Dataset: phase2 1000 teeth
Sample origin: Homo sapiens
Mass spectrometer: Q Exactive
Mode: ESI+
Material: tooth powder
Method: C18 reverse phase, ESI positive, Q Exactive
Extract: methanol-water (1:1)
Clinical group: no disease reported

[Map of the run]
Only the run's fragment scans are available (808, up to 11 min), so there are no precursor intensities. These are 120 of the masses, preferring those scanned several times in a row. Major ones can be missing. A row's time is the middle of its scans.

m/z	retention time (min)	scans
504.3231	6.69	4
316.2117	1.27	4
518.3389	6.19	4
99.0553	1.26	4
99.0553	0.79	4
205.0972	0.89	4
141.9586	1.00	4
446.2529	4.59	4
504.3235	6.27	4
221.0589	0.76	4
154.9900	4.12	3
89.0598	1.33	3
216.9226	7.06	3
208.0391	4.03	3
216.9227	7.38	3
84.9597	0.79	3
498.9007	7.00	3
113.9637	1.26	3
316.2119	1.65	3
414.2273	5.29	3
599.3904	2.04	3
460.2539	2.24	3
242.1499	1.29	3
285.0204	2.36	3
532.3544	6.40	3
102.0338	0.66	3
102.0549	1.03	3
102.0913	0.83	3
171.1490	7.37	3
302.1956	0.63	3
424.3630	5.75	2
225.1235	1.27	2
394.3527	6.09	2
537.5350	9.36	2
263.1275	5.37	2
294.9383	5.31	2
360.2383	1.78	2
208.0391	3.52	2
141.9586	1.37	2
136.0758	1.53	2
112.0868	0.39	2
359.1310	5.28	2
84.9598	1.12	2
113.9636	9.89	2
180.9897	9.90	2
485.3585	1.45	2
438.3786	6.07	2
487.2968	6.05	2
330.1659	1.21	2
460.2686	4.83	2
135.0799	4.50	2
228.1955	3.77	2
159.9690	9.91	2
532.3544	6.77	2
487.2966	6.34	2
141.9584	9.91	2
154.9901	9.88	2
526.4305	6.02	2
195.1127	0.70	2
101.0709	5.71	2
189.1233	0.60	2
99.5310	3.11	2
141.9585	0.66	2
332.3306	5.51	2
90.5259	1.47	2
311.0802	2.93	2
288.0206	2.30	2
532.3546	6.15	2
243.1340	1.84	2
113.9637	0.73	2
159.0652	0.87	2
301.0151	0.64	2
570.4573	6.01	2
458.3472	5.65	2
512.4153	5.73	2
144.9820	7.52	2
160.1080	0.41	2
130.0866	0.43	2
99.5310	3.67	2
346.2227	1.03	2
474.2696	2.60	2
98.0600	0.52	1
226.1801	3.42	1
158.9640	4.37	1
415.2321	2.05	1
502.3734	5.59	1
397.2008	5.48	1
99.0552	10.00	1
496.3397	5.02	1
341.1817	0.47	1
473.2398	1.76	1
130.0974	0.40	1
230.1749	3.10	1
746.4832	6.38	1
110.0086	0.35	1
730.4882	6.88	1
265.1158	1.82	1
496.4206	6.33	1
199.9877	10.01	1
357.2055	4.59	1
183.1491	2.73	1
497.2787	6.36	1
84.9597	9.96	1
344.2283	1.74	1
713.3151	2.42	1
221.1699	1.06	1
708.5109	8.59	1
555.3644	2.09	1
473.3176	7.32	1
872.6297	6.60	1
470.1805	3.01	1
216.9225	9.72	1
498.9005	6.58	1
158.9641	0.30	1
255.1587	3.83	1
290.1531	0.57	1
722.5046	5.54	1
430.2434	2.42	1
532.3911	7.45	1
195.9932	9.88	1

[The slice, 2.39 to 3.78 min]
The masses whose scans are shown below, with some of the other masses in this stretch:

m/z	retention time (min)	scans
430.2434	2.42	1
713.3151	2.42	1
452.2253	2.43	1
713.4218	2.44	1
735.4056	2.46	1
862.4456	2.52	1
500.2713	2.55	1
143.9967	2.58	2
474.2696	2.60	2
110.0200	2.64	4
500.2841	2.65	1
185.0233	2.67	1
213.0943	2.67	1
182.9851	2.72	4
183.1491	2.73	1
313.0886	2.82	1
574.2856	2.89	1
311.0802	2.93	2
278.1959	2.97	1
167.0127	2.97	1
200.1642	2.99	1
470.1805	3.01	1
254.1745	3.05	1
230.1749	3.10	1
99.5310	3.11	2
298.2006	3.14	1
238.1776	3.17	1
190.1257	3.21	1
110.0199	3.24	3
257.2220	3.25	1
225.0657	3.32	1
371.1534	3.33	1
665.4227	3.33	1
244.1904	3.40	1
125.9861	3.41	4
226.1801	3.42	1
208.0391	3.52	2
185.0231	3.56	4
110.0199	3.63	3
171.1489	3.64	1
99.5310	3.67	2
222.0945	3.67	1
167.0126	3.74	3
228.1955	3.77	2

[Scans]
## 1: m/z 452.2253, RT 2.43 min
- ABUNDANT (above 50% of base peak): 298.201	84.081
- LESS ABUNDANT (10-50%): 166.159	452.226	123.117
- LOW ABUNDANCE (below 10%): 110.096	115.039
[M+Na]+ of C21H35NO8; best candidate, uncertain: COC(=O)CCC(=O)OCCN1C(C)(C)CC(OC(=O)CCC(=O)OC)CC1(C)C. Estimated probability 0.52.
Ranked candidates for C21H35NO8 [M+Na]+:
COC(=O)CCC(=O)OCCN1C(C)(C)CC(OC(=O)CCC(=O)OC)CC1(C)C (52%)
not listed (48%)
Annotated peaks:
84.081 C5H10N+
110.096 C7H12N+
123.117 C9H15+
166.159 C11H20N+
298.201 C16H28NO4+
452.226 C21H35NNaO8+ (precursor)

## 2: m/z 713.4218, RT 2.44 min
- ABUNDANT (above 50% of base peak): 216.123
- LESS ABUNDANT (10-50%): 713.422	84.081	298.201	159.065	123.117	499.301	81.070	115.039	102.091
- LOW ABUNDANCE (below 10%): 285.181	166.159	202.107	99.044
Tentative composition C36H61N2O12+. Estimated probability 0.67.
Annotated peaks:
81.070 C6H9+
84.081 C5H10N+
99.044 C5H7O2+
102.091 C5H12NO+
115.039 C5H7O3+
123.117 C9H15+
159.065 C7H11O4+
166.159 C11H20N+
202.107 C9H16NO4+
216.123 C10H18NO4+
285.181 C14H25N2O4+
298.201 C16H28NO4+
499.301 C25H43N2O8+
713.422 C36H61N2O12+ (precursor)

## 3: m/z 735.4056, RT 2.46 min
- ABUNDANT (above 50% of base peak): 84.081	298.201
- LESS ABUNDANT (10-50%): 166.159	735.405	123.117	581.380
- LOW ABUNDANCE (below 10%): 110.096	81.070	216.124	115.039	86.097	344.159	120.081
By mass alone: 166.159 C11H20N+, 123.117 C9H15+, 110.096 C7H12N+, 84.081 C5H10N+, 81.070 C6H9+. Possible markers: 84.081 (lysine or pipecolate immonium). Tentative formulas, best first: C38H59N2O12+, score 0.27. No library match.

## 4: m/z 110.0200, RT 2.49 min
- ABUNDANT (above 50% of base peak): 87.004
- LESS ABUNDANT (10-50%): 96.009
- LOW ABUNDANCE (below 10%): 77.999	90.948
Reads as inorganic or metal-containing ion. Estimated probability 0.92.

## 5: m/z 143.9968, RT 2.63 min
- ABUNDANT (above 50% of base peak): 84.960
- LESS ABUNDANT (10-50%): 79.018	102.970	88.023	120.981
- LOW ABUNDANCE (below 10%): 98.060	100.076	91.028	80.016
Probably not a sample metabolite as such: calcium adduct ion, CaC3H6NO3+. Estimated probability 0.58.

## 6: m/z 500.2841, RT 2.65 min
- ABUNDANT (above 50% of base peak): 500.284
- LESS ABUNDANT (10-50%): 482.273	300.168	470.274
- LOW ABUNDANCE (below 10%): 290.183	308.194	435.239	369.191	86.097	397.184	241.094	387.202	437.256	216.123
Tentatively CC(C)CC(NC(=O)C(CC(C)C)NC(=O)C(Cc1ccccc1)NC(=O)C(N)CO)C(N)=O or a related isomer (C24H39N5O5, [M+Na]+). Estimated probability 0.52. Likely class: Polypeptides.
Annotated peaks:
86.097 C5H12N+
300.168 C15H23N3NaO2+
369.191 C18H26N4NaO3+
397.184 C19H26N4NaO4+
470.274 C23H37N5NaO4+
482.273 C24H37N5NaO4+
500.284 C24H39N5NaO5+ (precursor)

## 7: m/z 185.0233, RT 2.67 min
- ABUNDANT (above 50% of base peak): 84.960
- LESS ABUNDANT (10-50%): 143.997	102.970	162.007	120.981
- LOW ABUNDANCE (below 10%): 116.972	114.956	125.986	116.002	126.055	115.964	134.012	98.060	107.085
Probably not a sample metabolite as such: calcium adduct ion, CaC5H9N2O3+. Estimated probability 0.93.

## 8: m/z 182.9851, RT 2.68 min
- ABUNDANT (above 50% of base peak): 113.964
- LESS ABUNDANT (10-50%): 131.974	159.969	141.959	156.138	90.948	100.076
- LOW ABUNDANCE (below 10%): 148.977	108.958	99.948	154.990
Reads as inorganic or metal-containing ion. Estimated probability 0.80.

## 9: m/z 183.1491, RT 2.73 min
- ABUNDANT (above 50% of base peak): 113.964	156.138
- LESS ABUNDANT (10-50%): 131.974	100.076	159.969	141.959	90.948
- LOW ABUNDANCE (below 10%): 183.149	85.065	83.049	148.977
Composition C10H19N2O+; not identified further. This scan alone may not settle the call. Much of the strong signal is not assigned to this ion.

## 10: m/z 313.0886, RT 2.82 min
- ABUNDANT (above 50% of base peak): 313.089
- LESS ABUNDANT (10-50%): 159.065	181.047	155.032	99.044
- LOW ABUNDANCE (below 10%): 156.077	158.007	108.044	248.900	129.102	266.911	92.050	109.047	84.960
C12H18NaO8+; most likely C12H18O8 as [M+Na]+. No structure assigned. Estimated probability 0.75.
Ranked candidates for C12H18O8 [M+Na]+:
2-(3-acetyloxypropanoyloxy)ethyl 3-acetyloxypropanoate, CC(=O)OCCC(=O)OCCOC(=O)CCOC(C)=O (17%)
COC(=O)CCC(=O)OCCOC(=O)CCC(=O)OC (13%)
2,3-diacetyloxypropyl 2-acetyloxypropanoate, CC(=O)OCC(COC(=O)C(C)OC(C)=O)OC(C)=O (3%)
2-(2-acetyloxypropanoyloxy)ethyl 2-acetyloxypropanoate, CC(=O)OC(C)C(=O)OCCOC(=O)C(C)OC(C)=O (3%)
not listed (64%)
Annotated peaks:
99.044 C5H7O2+
155.032 C5H8NaO4+
159.065 C7H11O4+
181.047 C7H10NaO4+
313.089 C12H18NaO8+ (precursor)

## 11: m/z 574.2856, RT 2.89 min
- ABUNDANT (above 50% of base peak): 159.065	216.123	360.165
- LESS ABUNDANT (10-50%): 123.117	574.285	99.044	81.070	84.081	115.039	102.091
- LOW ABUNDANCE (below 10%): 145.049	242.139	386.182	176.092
Tentative composition C27H44NO12+. Estimated probability 0.78.
Annotated peaks:
81.070 C6H9+
84.081 C5H10N+
99.044 C5H7O2+
102.091 C5H12NO+
115.039 C5H7O3+
123.117 C9H15+
145.049 C6H9O4+
159.065 C7H11O4+
216.123 C10H18NO4+
360.165 C16H26NO8+
574.285 C27H44NO12+ (precursor)

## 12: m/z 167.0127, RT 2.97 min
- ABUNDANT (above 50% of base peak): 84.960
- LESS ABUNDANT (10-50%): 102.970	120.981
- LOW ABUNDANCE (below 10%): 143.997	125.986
Reads as inorganic or metal-containing ion. Estimated probability 0.80.

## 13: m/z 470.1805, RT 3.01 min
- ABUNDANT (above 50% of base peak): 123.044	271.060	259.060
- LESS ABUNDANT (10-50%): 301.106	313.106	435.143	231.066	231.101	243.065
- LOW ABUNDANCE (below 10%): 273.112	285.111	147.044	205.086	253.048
Losses from the precursor: H2O + NH3 to 435.143. Tentative formulas, best first: C25H28NO8+, score 0.84. Under C25H28NO8+: fragments: 435.143 C25H23O7+, 313.106 C18H17O5+, 301.106 C17H17O5+, 285.111 C17H17O4+, 273.112 C16H17O4+, 271.060 C15H11O5+, 259.060 C14H11O5+, 243.065 C14H11O4+, 231.101 C14H15O3+, 231.066 C13H11O4+, 205.086 C12H13O3+, 147.044 C9H7O2+, 123.044 C7H7O2+. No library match.

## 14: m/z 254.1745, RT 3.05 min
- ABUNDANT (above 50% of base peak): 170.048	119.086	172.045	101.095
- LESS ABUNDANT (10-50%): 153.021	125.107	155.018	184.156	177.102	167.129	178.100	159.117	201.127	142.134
Composition C14H24NO3+; not identified further. This scan alone may not settle the call. Much of the strong signal is not assigned to this ion.

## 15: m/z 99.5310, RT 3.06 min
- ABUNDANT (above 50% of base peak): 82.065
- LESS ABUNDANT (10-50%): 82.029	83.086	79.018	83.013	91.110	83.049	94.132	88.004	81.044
Formula: undetermined. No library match.

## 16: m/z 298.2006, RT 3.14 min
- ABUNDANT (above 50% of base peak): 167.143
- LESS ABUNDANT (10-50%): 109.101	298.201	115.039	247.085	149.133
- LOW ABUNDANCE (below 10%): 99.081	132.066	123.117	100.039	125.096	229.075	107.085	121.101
Tentative composition C16H28NO4+. Estimated probability 0.85.
Annotated peaks:
99.081 C6H11O+
100.039 C4H6NO2+
107.085 C8H11+
109.101 C8H13+
115.039 C5H7O3+
123.117 C9H15+
125.096 C8H13O+
132.066 C5H10NO3+
149.133 C11H17+
167.143 C11H19O+
298.201 C16H28NO4+ (precursor)

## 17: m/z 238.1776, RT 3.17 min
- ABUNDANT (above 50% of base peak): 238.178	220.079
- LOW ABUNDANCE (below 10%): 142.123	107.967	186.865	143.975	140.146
Composition C12H25NNaO2+; not identified further. Another ion of the same compound would help confirm this.

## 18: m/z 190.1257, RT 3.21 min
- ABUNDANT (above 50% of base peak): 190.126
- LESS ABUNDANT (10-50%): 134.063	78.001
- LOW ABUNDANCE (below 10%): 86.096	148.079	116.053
C9H20NOS+; most likely C9H19NOS as [M+H]+. No structure assigned. Estimated probability 0.87.
Annotated peaks:
78.001 CH4NOS+
86.096 C5H12N+
134.063 C5H12NOS+
148.079 C6H14NOS+
190.126 C9H20NOS+ (precursor)

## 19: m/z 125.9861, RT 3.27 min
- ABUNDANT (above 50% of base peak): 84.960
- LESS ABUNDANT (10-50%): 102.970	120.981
Probably not a sample metabolite as such: calcium adduct ion, CaC3H4NO2+. Estimated probability 0.65.

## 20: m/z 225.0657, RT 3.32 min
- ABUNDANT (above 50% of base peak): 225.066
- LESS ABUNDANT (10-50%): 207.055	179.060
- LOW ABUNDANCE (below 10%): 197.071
Likely phenazine-1-carboxylic acid, O=C(O)c1cccc2nc3ccccc3nc12 (C13H8N2O2, [M+H]+). Estimated probability 0.90. Likely class: Diazanaphthalenes.
Ranked candidates for C13H8N2O2 [M+H]+:
phenazine-1-carboxylic acid, O=C(O)c1cccc2nc3ccccc3nc12 (90%)
not listed (10%)
Annotated peaks:
179.060 C12H7N2+
197.071 C12H9N2O+
207.055 C13H7N2O+
225.066 C13H9N2O2+ (precursor)

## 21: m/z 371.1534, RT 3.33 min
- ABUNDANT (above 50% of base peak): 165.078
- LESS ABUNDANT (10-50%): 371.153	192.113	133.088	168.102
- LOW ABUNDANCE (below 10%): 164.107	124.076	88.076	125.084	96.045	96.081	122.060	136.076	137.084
Tentative composition C19H23N4O2S+. Estimated probability 0.81.
Annotated peaks:
124.076 C7H10NO+
164.107 C10H14NO+
165.078 C9H11NO2+•
168.102 C9H14NO2+
192.113 C10H14N3O+
371.153 C19H23N4O2S+ (precursor)

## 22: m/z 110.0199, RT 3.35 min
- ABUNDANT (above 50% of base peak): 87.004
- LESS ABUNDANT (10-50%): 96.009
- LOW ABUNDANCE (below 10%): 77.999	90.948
Reads as inorganic or metal-containing ion. Estimated probability 0.92.

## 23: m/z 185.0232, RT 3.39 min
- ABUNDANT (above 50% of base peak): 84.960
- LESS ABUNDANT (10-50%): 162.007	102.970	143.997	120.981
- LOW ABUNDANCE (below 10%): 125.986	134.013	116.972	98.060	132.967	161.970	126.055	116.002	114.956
Probably not a sample metabolite as such: calcium adduct ion, CaC5H9N2O3+. Estimated probability 0.93.

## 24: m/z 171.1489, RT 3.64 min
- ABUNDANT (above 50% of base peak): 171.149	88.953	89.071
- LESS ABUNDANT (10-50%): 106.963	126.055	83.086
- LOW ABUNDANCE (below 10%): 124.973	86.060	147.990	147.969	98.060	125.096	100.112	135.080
C9H19N2O+; most likely C9H18N2O as [M+H]+. No structure assigned.

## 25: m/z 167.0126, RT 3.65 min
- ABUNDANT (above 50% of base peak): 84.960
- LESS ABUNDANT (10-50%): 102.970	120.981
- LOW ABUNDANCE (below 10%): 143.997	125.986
Reads as inorganic or metal-containing ion. Estimated probability 0.80.

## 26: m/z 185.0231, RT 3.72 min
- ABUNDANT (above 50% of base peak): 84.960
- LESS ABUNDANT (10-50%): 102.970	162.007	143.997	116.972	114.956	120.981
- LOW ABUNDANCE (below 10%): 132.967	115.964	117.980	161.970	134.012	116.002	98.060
Probably not a sample metabolite as such: calcium adduct ion, CaC5H9N2O3+. Estimated probability 0.93.

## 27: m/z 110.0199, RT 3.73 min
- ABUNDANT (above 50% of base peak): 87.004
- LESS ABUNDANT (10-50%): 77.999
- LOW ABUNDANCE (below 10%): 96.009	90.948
Reads as inorganic or metal-containing ion. This scan alone may not settle the call. Estimated probability 0.90.

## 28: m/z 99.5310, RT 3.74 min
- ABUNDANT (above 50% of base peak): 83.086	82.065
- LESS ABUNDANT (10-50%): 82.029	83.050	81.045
Formula: undetermined. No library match.

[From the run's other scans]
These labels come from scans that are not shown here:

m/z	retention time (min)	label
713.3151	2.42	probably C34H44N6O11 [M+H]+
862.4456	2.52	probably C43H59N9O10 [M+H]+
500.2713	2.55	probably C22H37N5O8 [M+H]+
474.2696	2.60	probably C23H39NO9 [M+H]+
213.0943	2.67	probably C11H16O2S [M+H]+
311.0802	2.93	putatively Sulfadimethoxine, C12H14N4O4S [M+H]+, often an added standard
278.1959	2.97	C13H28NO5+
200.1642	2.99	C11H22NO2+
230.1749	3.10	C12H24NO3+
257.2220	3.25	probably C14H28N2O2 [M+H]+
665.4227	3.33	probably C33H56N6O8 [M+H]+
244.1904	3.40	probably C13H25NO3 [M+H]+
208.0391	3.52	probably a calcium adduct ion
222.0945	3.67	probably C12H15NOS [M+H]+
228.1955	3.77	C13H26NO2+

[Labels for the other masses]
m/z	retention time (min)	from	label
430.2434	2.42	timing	probably [M+H]+ of the molecule that gives 452.2253 (C21H35NO8), usually a lab contaminant
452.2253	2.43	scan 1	tentatively COC(=O)CCC(=O)OCCN1C(C)(C)CC(OC(=O)CCC(=O)OC)CC1(C)C, C21H35NO8 [M+Na]+, usually a lab contaminant
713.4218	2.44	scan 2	tentatively C36H61N2O12+
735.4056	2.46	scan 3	no label
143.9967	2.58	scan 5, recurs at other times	probably a calcium adduct ion (perhaps background, or a peak's tail)
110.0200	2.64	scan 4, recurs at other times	probably an inorganic or metal-containing ion (perhaps background, or a peak's tail)
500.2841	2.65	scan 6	tentatively CC(C)CC(NC(=O)C(CC(C)C)NC(=O)C(Cc1ccccc1)NC(=O)C(N)CO)C(N)=O or an isomer, C24H39N5O5 [M+Na]+
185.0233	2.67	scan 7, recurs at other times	probably a calcium adduct ion (perhaps background, or a peak's tail)
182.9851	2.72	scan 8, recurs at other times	probably an inorganic or metal-containing ion (perhaps background, or a peak's tail)
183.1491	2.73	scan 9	probably C10H19N2O+ (the spectrum may be mixed)
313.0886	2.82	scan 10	probably C12H18O8 [M+Na]+
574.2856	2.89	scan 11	tentatively C27H44NO12+
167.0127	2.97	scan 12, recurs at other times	probably an inorganic or metal-containing ion (perhaps background, or a peak's tail)
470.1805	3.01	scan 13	no label
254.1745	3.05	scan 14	probably C14H24NO3+ (the spectrum may be mixed)
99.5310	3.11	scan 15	no label
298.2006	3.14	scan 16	tentatively C16H28NO4+
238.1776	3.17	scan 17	probably C12H25NNaO2+
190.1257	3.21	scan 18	probably C9H19NOS [M+H]+
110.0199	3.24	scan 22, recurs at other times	probably an inorganic or metal-containing ion (perhaps background, or a peak's tail)
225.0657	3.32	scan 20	likely phenazine-1-carboxylic acid, C13H8N2O2 [M+H]+
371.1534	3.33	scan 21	tentatively C19H23N4O2S+
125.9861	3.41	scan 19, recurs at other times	probably a calcium adduct ion (perhaps background, or a peak's tail)
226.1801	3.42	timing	probably [M+H-H2O]+ of the molecule that gives 244.1904 (C13H25NO3)
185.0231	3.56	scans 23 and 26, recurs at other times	probably a calcium adduct ion (perhaps background, or a peak's tail)
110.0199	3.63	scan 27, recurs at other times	probably an inorganic or metal-containing ion (perhaps background, or a peak's tail)
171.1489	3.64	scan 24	probably C9H18N2O [M+H]+
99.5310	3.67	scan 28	no label
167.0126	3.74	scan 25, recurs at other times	probably an inorganic or metal-containing ion (perhaps background, or a peak's tail)

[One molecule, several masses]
- At 2.43 min, 2 masses probably come from one molecule, tentatively COC(=O)CCC(=O)OCCN1C(C)(C)CC(OC(=O)CCC(=O)OC)CC1(C)C (C21H35NO8), usually a lab contaminant: 452.2253 [M+Na]+ and 430.2434 [M+H]+.
- At 3.40 min, 2 masses probably come from one molecule, C13H25NO3: 244.1904 [M+H]+ and 226.1801 [M+H-H2O]+.